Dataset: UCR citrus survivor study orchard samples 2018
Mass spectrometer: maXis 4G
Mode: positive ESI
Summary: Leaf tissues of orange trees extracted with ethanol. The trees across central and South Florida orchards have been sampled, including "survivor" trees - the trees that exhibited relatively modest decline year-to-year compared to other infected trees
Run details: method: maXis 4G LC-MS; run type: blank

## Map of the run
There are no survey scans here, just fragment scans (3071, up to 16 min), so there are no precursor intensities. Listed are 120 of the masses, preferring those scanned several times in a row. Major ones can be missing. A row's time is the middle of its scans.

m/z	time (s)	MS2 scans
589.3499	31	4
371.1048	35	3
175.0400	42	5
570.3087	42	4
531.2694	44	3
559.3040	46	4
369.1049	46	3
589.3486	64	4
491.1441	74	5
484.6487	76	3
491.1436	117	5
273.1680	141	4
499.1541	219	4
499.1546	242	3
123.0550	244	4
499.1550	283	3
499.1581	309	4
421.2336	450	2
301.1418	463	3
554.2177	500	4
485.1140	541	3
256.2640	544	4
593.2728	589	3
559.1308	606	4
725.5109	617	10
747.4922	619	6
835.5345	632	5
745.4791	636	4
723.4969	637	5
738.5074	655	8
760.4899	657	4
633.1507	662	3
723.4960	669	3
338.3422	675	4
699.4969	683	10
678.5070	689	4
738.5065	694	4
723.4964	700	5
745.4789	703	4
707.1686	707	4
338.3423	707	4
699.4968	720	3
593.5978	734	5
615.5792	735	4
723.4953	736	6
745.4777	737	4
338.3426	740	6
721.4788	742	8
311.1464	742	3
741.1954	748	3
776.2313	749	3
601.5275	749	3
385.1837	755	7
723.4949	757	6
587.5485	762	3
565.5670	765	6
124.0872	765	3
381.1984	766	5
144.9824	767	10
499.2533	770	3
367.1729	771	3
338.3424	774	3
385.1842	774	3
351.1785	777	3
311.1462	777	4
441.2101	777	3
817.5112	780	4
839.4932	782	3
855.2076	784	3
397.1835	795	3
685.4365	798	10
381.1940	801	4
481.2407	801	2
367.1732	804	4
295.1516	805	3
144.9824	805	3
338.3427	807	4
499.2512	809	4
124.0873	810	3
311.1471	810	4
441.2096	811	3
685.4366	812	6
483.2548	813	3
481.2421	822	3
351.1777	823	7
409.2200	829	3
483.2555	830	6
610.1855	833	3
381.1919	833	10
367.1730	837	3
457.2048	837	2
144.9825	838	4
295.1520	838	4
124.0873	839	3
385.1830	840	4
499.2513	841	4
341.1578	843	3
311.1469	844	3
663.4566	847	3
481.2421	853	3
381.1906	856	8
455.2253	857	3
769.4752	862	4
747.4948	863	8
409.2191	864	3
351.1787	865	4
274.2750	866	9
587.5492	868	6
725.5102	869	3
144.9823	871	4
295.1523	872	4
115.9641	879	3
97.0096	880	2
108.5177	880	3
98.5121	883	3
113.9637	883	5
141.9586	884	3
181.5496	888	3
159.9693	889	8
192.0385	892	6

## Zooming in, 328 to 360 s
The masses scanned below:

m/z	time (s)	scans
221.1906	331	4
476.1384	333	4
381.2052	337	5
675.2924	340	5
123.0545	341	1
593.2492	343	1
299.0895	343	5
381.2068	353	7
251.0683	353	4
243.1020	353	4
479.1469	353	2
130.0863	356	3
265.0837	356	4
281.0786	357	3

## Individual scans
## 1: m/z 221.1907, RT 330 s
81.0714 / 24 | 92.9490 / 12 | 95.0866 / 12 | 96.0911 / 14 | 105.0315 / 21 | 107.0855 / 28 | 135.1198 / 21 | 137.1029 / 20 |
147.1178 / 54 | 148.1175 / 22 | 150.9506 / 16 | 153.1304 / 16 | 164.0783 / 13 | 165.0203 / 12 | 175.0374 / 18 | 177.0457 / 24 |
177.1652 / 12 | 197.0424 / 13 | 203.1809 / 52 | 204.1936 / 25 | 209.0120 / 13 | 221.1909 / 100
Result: Tentatively b-Caryophyllene oxide, C=C1CCC2OC2(C)CCC2C1CC2(C)C (C15H24O, [M+H]+). Some main peaks are unassigned, so the spectrum may be mixed.

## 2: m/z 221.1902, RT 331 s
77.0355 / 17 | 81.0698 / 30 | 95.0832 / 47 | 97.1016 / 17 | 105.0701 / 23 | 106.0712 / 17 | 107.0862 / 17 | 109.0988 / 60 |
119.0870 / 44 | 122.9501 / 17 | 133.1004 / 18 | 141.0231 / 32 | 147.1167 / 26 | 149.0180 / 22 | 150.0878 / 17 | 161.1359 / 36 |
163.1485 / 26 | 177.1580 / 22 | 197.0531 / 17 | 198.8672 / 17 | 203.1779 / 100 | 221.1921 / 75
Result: Small ions: 163.1485 C12H19+, 147.1167 C11H15+, 107.0862 C8H11+, 105.0701 C8H9+, 97.1016 C7H13+, 81.0698 C6H9+.

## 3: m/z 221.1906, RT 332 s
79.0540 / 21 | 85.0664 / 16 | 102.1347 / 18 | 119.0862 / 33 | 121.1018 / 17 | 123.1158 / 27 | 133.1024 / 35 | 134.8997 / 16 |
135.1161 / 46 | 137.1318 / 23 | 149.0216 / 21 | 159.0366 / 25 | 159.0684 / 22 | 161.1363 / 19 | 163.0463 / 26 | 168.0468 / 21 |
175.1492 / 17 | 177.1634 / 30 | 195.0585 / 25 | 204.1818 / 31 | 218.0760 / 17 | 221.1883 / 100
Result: Losses from the precursor: C2H6O to 175.1492. Small ions: 137.1318 C10H17+, 121.1018 C9H13+, 119.0862 C9H11+, 79.0540 C6H7+.

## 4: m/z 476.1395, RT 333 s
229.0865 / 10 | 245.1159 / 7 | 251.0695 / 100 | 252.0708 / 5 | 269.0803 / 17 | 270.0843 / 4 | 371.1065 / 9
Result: Not annotated.

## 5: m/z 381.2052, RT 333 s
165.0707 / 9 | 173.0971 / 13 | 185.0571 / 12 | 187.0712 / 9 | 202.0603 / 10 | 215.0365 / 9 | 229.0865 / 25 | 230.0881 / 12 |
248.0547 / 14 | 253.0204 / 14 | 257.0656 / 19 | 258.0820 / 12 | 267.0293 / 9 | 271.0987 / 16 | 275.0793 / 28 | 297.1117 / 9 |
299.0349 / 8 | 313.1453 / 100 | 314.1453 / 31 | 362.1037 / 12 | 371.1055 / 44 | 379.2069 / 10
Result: Best ion formula, uncertain: C24H29O4+. A better scan would help confirm this. Some main peaks are unassigned, so the spectrum may be mixed.

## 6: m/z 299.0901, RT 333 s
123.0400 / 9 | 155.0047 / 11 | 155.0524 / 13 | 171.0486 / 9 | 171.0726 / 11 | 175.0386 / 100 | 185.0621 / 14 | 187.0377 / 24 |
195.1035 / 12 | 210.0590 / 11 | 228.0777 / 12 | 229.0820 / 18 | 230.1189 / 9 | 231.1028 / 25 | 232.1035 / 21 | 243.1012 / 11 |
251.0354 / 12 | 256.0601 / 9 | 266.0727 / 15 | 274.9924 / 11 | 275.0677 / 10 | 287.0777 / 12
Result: Best ion formula, uncertain: C15H16NaO5+. A better scan would help confirm this.
Structure candidates for C15H16O5 [M+Na]+, most likely first:
- Lactucin, C=C1C(=O)OC2C3C(CO)=CC(=O)C3=C(C)CC(O)C12, p=25%
- Vernolepin, C=CC12COC(=O)C(=C)C1C1OC(=O)C(=C)C1C(O)C2, p=7%
- other, p=68%
Annotated peaks:
- 175.0386 = C10H7O3+
- 187.0377 = C9H8NaO3+
- 228.0777 = C14H12O3+•
- 231.1028 = C14H15O3+

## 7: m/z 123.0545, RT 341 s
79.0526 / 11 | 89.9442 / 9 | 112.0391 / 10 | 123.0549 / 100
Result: Best ion formula, uncertain: C6H7N2O+. A better scan would help confirm this.

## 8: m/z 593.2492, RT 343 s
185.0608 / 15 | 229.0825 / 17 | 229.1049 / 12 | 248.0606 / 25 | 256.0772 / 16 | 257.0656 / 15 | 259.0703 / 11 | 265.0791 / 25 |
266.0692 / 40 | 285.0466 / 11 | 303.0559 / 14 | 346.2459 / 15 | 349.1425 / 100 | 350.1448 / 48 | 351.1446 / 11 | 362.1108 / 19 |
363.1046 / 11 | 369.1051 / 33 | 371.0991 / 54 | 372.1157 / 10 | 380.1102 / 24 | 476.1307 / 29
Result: Formula only (level 4): C33H34F2N2O6, [M+H]+.
Annotated peaks:
- 229.1049 = C12H15F2O2+
- 257.0656 = C15H9F2NO+•
- 259.0703 = C13H11N2O4+
- 265.0791 = C13H11F2N2O2+
- 349.1425 = C22H21O4+
- 362.1108 = C23H16F2O2+•
- 371.0991 = C23H13F2N2O+
- 380.1102 = C22H16F2NO3+
- 476.1307 = C27H20F2NO5+

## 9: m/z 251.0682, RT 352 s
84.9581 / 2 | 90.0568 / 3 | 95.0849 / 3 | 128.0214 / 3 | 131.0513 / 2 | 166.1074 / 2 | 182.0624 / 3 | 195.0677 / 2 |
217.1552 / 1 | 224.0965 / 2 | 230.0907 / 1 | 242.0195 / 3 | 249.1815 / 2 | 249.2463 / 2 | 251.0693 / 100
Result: Best ion formula, uncertain: C14H12NaO3+. Possibly formed in the source.

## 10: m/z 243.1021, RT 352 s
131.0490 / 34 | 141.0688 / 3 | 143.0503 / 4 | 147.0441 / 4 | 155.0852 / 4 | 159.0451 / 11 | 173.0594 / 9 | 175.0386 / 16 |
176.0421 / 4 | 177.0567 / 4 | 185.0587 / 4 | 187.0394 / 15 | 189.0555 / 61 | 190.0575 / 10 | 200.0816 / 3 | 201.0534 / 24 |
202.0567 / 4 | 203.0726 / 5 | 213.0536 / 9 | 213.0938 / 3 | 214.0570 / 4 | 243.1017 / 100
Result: The ion is C15H15O3+. Likely class: Coumarins and derivatives.
Annotated peaks:
- 131.0490 = C9H7O+
- 143.0503 = C10H7O+
- 147.0441 = C9H7O2+
- 155.0852 = C12H11+
- 159.0451 = C10H7O2+
- 173.0594 = C11H9O2+
- 175.0386 = C10H7O3+
- 187.0394 = C11H7O3+
- 189.0555 = C11H9O3+
- 243.1017 = C15H15O3+ (precursor)

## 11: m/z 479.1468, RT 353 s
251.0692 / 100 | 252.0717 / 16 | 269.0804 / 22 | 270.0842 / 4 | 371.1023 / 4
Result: The ion is C28H24NaO6+. Likely class: Coumarins and derivatives.
Annotated peaks:
- 269.0804 = C16H13O4+

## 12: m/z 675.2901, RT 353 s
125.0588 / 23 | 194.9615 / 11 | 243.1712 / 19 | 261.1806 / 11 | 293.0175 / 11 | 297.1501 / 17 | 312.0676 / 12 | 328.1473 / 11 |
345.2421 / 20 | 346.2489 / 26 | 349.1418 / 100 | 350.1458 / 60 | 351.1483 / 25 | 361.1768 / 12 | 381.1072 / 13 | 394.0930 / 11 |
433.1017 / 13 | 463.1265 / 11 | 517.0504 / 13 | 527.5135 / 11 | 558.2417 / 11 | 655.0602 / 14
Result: Best ion formula, uncertain: C40H44NaO8+. This ion alone may not settle the call.

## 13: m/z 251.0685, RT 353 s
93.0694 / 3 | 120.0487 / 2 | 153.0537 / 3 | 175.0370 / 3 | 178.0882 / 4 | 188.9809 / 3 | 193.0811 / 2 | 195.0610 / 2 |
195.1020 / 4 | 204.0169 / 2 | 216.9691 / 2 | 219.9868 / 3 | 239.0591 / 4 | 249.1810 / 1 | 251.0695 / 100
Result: The ion is C14H12NaO3+. This ion alone may not settle the call.

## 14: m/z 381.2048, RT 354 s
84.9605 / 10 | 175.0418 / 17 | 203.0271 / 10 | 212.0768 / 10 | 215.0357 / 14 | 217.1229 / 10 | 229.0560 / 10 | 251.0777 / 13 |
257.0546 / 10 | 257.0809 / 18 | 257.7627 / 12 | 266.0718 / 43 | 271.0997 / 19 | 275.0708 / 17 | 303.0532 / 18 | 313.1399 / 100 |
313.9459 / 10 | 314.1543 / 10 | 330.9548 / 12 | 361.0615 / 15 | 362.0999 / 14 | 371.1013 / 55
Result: Best ion formula, uncertain: C24H29O4+. A better scan would help confirm this. Some main peaks are unassigned, so the spectrum may be mixed.

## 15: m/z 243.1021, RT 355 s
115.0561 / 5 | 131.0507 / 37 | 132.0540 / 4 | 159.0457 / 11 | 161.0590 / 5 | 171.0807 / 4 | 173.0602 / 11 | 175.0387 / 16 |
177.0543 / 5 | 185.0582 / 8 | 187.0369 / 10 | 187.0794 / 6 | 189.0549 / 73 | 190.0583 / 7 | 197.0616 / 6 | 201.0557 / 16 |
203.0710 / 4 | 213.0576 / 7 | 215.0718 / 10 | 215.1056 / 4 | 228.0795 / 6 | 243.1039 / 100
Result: Losses from the precursor: C2H4 to 215.0718, C3H6 to 201.0557, C5H8 to 175.0387.

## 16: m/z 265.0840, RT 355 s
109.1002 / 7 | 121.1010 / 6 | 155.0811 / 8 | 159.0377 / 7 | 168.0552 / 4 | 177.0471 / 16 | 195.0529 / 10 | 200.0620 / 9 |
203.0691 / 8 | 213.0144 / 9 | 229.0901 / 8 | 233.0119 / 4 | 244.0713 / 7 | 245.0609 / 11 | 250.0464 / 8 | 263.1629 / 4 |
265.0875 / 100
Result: Small ions: 168.0552 C10H6N3+, 121.1010 C9H13+.

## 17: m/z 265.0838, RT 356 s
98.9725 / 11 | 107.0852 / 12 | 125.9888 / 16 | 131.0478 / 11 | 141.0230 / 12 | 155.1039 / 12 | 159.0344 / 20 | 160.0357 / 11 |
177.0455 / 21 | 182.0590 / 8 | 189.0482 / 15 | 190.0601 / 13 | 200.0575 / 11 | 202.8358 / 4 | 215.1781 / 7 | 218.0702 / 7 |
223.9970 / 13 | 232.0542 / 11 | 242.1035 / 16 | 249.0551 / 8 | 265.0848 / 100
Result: The ion is C15H14NaO3+. This ion alone may not settle the call. Some main peaks are unassigned, so the spectrum may be mixed.

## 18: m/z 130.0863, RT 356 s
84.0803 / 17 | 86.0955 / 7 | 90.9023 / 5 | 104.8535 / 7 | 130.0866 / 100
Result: C6H12NO2+; most likely C6H11NO2 as [M+H]+. No structure assigned.

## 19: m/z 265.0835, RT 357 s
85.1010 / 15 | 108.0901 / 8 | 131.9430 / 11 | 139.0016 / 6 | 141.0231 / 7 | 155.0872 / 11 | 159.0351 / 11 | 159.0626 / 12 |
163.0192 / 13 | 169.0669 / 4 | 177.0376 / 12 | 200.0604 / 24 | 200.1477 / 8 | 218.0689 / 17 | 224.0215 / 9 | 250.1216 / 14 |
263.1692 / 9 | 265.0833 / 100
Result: The ion is C15H14NaO3+. This ion alone may not settle the call.

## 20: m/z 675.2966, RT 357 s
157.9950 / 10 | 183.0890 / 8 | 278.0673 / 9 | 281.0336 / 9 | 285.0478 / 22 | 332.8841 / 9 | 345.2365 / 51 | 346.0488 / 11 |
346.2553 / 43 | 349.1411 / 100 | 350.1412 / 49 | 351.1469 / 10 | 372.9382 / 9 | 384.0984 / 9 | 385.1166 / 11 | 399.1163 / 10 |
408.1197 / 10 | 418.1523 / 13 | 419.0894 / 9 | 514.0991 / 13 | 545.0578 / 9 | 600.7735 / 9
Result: The ion is C40H44NaO8+. This ion alone may not settle the call. Some main peaks are unassigned, so the spectrum may be mixed.

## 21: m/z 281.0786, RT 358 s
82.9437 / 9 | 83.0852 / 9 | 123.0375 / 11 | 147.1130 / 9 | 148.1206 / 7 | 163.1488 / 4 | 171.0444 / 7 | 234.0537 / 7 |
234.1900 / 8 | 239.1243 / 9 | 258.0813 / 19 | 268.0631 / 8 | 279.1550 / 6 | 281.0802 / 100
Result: Best ion formula, uncertain: C15H14NaO4+. Possibly formed in the source.

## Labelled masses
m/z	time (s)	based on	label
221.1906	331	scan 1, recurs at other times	tentatively b-Caryophyllene oxide, C15H24O [M+H]+ (the spectrum may be mixed) (perhaps background, or a peak's tail)
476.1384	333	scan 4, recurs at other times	no label (perhaps background, or a peak's tail)
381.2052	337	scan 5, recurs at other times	tentatively C24H29O4+ (the spectrum may be mixed) (perhaps background, or a peak's tail)
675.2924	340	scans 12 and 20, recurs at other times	tentatively C40H44NaO8+ (perhaps background, or a peak's tail)
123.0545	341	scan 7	tentatively C6H7N2O+
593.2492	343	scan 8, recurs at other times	probably C33H34F2N2O6 [M+H]+ (perhaps background, or a peak's tail)
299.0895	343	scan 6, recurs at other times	tentatively C15H16NaO5+ (perhaps background, or a peak's tail)
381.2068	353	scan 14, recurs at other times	tentatively C24H29O4+ (the spectrum may be mixed) (perhaps background, or a peak's tail)
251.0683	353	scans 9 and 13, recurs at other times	tentatively C14H12NaO3+ (perhaps background, or a peak's tail)
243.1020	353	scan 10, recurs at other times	C15H15O3+ (perhaps background, or a peak's tail)
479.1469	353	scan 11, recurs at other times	C28H24NaO6+ (perhaps background, or a peak's tail)
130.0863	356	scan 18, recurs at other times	probably C6H11NO2 [M+H]+ (perhaps background, or a peak's tail)
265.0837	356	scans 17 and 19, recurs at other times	probably C15H14NaO3+ (the spectrum may be mixed) (perhaps background, or a peak's tail)
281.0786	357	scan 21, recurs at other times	tentatively C15H14NaO4+ (perhaps background, or a peak's tail)